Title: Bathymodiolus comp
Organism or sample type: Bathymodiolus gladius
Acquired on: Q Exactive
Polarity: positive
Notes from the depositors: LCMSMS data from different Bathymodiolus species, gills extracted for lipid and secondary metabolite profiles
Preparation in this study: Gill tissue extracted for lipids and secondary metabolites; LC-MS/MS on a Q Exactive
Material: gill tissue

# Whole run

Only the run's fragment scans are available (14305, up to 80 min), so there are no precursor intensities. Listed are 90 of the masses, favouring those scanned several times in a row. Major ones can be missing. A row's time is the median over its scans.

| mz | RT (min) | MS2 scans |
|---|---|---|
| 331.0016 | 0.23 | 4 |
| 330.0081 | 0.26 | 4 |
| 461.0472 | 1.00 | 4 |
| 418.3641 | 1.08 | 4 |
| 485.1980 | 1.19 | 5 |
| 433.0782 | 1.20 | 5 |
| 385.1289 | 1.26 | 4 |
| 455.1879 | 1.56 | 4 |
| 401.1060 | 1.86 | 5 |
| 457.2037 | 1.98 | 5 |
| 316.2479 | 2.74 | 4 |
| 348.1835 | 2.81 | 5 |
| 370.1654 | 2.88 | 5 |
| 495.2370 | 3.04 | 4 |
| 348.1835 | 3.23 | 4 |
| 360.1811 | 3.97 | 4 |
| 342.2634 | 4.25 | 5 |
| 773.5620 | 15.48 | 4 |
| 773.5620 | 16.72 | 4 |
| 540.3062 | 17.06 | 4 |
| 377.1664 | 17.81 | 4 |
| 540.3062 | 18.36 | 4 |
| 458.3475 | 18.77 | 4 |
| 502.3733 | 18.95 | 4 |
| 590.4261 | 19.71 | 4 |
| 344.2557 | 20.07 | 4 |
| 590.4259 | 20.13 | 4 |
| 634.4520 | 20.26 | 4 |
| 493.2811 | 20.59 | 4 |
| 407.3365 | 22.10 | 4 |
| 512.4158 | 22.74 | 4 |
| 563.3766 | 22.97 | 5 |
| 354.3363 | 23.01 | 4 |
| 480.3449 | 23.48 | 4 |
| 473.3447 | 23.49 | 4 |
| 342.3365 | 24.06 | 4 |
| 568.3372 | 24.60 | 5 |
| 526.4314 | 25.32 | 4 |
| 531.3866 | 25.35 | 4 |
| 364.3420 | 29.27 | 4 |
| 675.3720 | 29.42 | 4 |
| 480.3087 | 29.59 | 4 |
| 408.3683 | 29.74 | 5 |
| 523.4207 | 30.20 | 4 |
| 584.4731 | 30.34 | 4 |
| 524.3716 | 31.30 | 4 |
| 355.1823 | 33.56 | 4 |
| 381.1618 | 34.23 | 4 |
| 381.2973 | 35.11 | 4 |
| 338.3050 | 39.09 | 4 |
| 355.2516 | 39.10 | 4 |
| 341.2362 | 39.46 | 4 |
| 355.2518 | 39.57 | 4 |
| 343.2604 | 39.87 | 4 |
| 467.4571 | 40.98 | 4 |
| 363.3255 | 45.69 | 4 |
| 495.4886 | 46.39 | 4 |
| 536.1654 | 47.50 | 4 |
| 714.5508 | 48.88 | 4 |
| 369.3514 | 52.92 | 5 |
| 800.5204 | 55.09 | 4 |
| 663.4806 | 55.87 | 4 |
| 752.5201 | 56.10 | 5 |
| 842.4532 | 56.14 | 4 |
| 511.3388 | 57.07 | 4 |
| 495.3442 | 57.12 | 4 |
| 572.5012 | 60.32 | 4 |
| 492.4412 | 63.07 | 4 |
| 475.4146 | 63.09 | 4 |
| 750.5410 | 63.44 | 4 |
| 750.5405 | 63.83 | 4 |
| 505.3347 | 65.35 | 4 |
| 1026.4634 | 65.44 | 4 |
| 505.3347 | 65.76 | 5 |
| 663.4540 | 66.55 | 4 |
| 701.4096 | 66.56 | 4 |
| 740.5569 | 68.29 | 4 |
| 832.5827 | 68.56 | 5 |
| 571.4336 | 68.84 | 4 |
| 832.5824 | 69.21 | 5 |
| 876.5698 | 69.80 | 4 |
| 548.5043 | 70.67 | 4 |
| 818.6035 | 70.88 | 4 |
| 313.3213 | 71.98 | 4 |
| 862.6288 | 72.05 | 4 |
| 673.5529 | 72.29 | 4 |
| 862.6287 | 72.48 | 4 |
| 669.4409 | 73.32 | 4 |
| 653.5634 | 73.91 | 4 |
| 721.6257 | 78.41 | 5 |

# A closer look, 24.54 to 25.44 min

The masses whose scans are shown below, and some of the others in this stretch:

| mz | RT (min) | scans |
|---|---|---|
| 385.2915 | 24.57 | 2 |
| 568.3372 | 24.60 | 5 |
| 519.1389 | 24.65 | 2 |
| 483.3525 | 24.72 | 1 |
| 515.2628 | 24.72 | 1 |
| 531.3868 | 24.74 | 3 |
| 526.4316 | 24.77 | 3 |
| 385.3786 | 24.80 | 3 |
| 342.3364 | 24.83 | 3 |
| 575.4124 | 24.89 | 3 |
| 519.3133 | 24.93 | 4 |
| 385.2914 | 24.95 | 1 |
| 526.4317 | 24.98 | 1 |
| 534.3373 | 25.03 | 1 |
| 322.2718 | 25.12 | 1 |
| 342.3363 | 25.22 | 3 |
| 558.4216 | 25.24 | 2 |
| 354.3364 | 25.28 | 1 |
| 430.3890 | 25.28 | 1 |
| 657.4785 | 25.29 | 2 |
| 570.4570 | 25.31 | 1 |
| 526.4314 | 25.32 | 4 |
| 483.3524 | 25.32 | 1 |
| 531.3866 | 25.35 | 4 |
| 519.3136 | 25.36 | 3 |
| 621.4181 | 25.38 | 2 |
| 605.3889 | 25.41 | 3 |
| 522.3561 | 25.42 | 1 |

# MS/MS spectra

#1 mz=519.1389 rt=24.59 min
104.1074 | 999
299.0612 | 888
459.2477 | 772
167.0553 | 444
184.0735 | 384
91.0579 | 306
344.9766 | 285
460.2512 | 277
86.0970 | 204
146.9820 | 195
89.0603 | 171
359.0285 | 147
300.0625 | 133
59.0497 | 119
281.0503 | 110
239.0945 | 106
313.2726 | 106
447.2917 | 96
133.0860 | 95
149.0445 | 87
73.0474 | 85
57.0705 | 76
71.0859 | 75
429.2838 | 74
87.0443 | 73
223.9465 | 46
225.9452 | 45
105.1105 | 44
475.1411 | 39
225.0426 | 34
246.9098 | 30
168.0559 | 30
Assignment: By mass alone: 133.0860 C6H13O3+, 104.1074 C5H14NO+, 89.0603 C4H9O2+, 87.0443 C4H7O2+, 86.0970 C5H12N+, 71.0859 C5H11+, 59.0497 C3H7O+, 57.0705 C4H9+. Often a marker: 104.1074 (choline), 89.0603 (polyethylene glycol unit); isomers are possible.

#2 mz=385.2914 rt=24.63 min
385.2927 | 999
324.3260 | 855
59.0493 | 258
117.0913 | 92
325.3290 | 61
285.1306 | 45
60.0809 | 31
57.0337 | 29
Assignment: By mass alone: 117.0913 C6H13O2+, 59.0493 C3H7O+.

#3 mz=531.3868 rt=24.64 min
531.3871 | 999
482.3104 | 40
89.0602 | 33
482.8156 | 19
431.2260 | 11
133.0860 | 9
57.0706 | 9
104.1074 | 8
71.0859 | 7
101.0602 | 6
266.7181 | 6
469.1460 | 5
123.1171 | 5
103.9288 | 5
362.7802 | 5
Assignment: The ion is C27H56NaO8+. Another ion of the same compound would help confirm this.

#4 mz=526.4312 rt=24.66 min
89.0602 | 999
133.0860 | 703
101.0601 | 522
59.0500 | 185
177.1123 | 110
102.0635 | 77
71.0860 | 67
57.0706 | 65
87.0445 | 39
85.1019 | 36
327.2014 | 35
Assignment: Tentatively CCCCCCCCCCCCCOCCOCCOCCOCCOCCOCCOCCO or a related isomer (C27H56O8, [M+NH4]+). (p = 0.66). Class: Organooxygen compounds.
Peaks: 57.0706 C4H9+ | 59.0500 C3H7O+ | 71.0860 C5H11+ | 101.0601 C5H9O2+

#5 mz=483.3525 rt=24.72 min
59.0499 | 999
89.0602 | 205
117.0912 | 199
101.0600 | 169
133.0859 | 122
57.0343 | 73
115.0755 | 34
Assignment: [M+H]+ of C24H50O9; probably PPG (8), CC(O)COC(C)COC(C)COC(C)COC(C)COC(C)COC(C)COC(C)CO or a near isomer. (p = 0.90). Class: Organooxygen compounds.
Chance of each structure for C24H50O9 [M+H]+: PPG (8), CC(O)COC(C)COC(C)COC(C)COC(C)COC(C)COC(C)COC(C)CO: 25% | CC(O)COC(C)COC(C)COC(C)COCC(C)OCC(C)OCC(C)OCC(C)O: 12% | other: 63%
Peaks: 57.0343 C3H5O+ | 59.0499 C3H7O+ | 89.0602 C4H9O2+ | 101.0600 C5H9O2+ | 117.0912 C6H13O2+ | 133.0859 C6H13O3+

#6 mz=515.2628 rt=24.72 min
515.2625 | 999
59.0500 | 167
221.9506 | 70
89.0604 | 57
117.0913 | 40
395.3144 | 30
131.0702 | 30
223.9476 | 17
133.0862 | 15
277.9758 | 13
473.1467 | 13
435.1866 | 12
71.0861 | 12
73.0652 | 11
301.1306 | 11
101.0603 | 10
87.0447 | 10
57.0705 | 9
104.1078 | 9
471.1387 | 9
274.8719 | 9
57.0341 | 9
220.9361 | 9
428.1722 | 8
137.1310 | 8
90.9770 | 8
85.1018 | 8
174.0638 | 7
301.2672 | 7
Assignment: By mass alone: 133.0862 C6H13O3+, 131.0702 C6H11O3+, 117.0913 C6H13O2+, 104.1078 C5H14NO+, 101.0603 C5H9O2+, 89.0604 C4H9O2+, 87.0447 C4H7O2+, 73.0652 C4H9O+, 71.0861 C5H11+, 57.0705 C4H9+, 57.0341 C3H5O+. Often a marker: 89.0604 (polyethylene glycol unit); isomers are possible.

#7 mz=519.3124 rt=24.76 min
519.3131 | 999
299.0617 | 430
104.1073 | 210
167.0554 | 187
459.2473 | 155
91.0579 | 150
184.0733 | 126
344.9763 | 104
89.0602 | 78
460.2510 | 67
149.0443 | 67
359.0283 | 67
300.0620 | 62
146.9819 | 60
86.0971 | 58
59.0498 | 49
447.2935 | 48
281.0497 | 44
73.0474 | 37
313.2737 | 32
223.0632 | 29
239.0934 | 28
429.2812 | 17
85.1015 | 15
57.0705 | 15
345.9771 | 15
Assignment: By mass alone: 104.1073 C5H14NO+, 89.0602 C4H9O2+, 86.0971 C5H12N+, 59.0498 C3H7O+. Often a marker: 104.1073 (choline), 89.0602 (polyethylene glycol unit); isomers are possible.

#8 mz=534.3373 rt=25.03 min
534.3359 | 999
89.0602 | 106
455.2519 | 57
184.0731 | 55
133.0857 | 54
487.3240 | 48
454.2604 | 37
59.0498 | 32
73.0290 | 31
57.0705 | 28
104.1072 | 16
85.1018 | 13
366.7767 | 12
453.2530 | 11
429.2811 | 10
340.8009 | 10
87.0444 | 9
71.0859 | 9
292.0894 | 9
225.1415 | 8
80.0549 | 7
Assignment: By mass alone: 104.1072 C5H14NO+, 89.0602 C4H9O2+, 87.0444 C4H7O2+, 85.1018 C6H13+, 73.0290 C3H5O2+, 71.0859 C5H11+, 59.0498 C3H7O+, 57.0705 C4H9+. Often a marker: 104.1072 (choline), 89.0602 (polyethylene glycol unit); isomers are possible.

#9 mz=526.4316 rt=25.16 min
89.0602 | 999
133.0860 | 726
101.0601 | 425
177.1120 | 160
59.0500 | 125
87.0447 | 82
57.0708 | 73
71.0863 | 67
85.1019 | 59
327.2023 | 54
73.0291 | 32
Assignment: Tentatively CCCCCCCCCCCCCOCCOCCOCCOCCOCCOCCOCCO or a related isomer (C27H56O8, [M+NH4]+). (p = 0.67). Class: Organooxygen compounds.
Peaks: 57.0708 C4H9+ | 59.0500 C3H7O+ | 71.0863 C5H11+ | 85.1019 C6H13+ | 87.0447 C4H7O2+ | 101.0601 C5H9O2+ | 327.2023 C14H31O8+ loss of C13H29N

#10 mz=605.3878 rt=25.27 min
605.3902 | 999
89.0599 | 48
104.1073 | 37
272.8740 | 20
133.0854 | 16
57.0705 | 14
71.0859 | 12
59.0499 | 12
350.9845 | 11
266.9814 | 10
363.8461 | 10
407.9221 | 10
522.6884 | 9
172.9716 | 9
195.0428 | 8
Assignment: By mass alone: 104.1073 C5H14NO+, 89.0599 C4H9O2+, 71.0859 C5H11+, 57.0705 C4H9+. Often a marker: 104.1073 (choline), 89.0599 (polyethylene glycol unit); isomers are possible.

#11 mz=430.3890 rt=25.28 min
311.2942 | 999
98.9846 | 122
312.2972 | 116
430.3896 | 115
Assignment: Tentative composition C25H52NO4+.

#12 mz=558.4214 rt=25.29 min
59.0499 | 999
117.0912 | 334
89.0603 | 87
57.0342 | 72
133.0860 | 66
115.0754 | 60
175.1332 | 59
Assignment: [M+NH4]+ of C27H56O10; best candidate, uncertain: PPG (9), CC(O)COC(C)COC(C)COC(C)COC(C)COC(C)COC(C)COC(C)COC(C)CO. (p = 0.58). Class: Organooxygen compounds.
Chance of each structure for C27H56O10 [M+NH4]+: PPG (9), CC(O)COC(C)COC(C)COC(C)COC(C)COC(C)COC(C)COC(C)COC(C)CO: 58% | other: 42%
Peaks: 57.0342 C3H5O+ | 59.0499 C3H7O+ | 89.0603 C4H9O2+ | 115.0754 C6H11O2+ | 117.0912 C6H13O2+ | 133.0860 C6H13O3+ | 175.1332 C9H19O3+

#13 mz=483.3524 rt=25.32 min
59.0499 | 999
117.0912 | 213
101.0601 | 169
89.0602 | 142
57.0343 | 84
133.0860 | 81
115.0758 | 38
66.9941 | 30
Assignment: [M+H]+ of C24H50O9; probably PPG (8), CC(O)COC(C)COC(C)COC(C)COC(C)COC(C)COC(C)COC(C)CO or a near isomer. (p = 0.90). Class: Organooxygen compounds.
Chance of each structure for C24H50O9 [M+H]+: PPG (8), CC(O)COC(C)COC(C)COC(C)COC(C)COC(C)COC(C)COC(C)CO: 25% | CC(O)COC(C)COC(C)COC(C)COCC(C)OCC(C)OCC(C)OCC(C)O: 12% | other: 63%
Peaks: 57.0343 C3H5O+ | 59.0499 C3H7O+ | 89.0602 C4H9O2+ | 101.0601 C5H9O2+ | 117.0912 C6H13O2+ | 133.0860 C6H13O3+

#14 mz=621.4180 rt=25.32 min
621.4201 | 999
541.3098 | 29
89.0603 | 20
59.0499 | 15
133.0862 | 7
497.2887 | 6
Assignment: The ion is C30H62NaO11+. (p = 0.95). Class: Organooxygen compounds. Another ion of the same compound would help confirm this.
Peaks: 59.0499 C3H7O+ | 89.0603 C4H9O2+ | 133.0862 C6H13O3+ | 621.4201 precursor

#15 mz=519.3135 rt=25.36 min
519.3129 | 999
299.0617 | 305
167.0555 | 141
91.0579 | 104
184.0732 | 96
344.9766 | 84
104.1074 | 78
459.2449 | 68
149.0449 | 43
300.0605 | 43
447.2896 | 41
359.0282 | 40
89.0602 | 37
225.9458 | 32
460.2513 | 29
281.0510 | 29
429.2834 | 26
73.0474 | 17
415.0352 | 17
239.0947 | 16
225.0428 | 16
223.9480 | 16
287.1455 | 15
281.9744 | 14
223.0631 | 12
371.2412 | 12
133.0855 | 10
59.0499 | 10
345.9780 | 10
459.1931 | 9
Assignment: Reads as siloxane background ion. A better scan would help confirm this. (p = 0.93)

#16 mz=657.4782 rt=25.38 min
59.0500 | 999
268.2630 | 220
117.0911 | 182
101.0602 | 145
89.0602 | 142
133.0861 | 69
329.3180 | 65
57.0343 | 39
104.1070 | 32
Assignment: Likely PPG (11), CC(O)COC(C)COC(C)COC(C)COC(C)COC(C)COC(C)COC(C)COC(C)COC(C)COC(C)CO (C33H68O12, [M+H]+). (p = 0.90). Class: Organooxygen compounds.
Chance of each structure for C33H68O12 [M+H]+: PPG (11), CC(O)COC(C)COC(C)COC(C)COC(C)COC(C)COC(C)COC(C)COC(C)COC(C)COC(C)CO: 90% | other: 10%
Peaks: 59.0500 C3H7O+ | 89.0602 C4H9O2+ from *COC(C)CO | 101.0602 C5H9O2+ | 117.0911 C6H13O2+ | 133.0861 C6H13O3+

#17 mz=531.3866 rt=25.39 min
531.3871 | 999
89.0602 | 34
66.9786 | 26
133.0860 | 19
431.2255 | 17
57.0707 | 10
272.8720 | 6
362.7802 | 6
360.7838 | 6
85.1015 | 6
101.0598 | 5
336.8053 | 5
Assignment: This mass peaks at the same time as that of scan 9, and the two masses fit one molecule, C27H56O8, as [M+NH4]+ there and [M+Na]+ here. So this ion is probably C27H56NaO8+.
Chance of each structure for C27H56O8 [M+Na]+: CCCCCCCCCCCCCOCCOCCOCCOCCOCCOCCOCCO: 25% | other: 75%
Peaks: 57.0707 C4H9+ | 85.1015 C6H13+ | 101.0598 C5H9O2+ | 531.3871 precursor

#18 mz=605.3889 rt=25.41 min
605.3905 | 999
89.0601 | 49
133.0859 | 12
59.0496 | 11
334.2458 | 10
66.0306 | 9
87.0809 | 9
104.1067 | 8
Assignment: By mass alone: 133.0859 C6H13O3+, 89.0601 C4H9O2+, 87.0809 C5H11O+, 59.0496 C3H7O+. Often a marker: 133.0859 (polyethylene glycol unit), 89.0601 (polyethylene glycol unit); isomers are possible.

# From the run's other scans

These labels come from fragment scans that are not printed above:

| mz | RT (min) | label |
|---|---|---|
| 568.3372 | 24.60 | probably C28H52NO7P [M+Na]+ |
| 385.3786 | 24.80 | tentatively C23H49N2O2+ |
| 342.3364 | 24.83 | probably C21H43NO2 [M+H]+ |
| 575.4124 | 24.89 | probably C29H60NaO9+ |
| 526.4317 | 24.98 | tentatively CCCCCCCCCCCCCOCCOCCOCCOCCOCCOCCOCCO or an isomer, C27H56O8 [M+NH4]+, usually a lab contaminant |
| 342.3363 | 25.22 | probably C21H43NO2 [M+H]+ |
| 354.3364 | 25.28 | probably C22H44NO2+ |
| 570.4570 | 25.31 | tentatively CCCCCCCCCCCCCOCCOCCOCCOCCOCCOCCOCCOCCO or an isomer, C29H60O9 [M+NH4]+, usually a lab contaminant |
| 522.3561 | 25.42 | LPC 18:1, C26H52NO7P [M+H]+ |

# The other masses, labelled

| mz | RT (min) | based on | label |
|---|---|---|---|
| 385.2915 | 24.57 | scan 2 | unlabelled |
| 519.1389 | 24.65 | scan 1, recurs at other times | unlabelled (perhaps background, or a peak's tail) |
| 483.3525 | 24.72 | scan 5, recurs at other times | likely PPG (8) or an isomer, C24H50O9 [M+H]+, usually a lab contaminant (perhaps background, or a peak's tail) |
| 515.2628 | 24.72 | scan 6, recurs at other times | unlabelled (perhaps background, or a peak's tail) |
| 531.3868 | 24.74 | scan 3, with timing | probably [M+Na]+ of the molecule that gives 526.4316 (tentatively CCCCCCCCCCCCCOCCOCCOCCOCCOCCOCCOCCO or an isomer), usually a lab contaminant |
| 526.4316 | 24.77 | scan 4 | tentatively CCCCCCCCCCCCCOCCOCCOCCOCCOCCOCCOCCO or an isomer, C27H56O8 [M+NH4]+, usually a lab contaminant |
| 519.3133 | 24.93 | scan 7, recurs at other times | unlabelled (perhaps background, or a peak's tail) |
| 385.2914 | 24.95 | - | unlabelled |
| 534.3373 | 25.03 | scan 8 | unlabelled |
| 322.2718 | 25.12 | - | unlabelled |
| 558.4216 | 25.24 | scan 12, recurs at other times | tentatively PPG (9), C27H56O10 [M+NH4]+, usually a lab contaminant (perhaps background, or a peak's tail) |
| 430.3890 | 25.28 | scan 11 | tentatively C25H52NO4+ |
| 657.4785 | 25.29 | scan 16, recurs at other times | likely PPG (11), C33H68O12 [M+H]+, usually a lab contaminant (perhaps background, or a peak's tail) |
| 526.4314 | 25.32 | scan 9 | tentatively CCCCCCCCCCCCCOCCOCCOCCOCCOCCOCCOCCO or an isomer, C27H56O8 [M+NH4]+, usually a lab contaminant |
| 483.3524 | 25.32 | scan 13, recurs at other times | likely PPG (8) or an isomer, C24H50O9 [M+H]+, usually a lab contaminant (perhaps background, or a peak's tail) |
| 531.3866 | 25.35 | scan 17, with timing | probably [M+Na]+ of the molecule that gives 526.4314 (tentatively CCCCCCCCCCCCCOCCOCCOCCOCCOCCOCCOCCO or an isomer), usually a lab contaminant |
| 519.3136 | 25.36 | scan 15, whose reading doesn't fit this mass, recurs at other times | unlabelled (perhaps background, or a peak's tail) |
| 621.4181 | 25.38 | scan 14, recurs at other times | probably C30H62NaO11+ (perhaps background, or a peak's tail) |
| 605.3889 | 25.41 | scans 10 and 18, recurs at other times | unlabelled (perhaps background, or a peak's tail) |

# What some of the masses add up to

- At 24.77 min, 2 masses probably come from one molecule, tentatively CCCCCCCCCCCCCOCCOCCOCCOCCOCCOCCOCCO or an isomer (C27H56O8), usually a lab contaminant: 526.4316 [M+NH4]+ and 531.3868 [M+Na]+.
- At 25.32 min, 2 masses probably come from one molecule, tentatively CCCCCCCCCCCCCOCCOCCOCCOCCOCCOCCOCCO or an isomer (C27H56O8), usually a lab contaminant: 526.4314 [M+NH4]+ and 531.3866 [M+Na]+.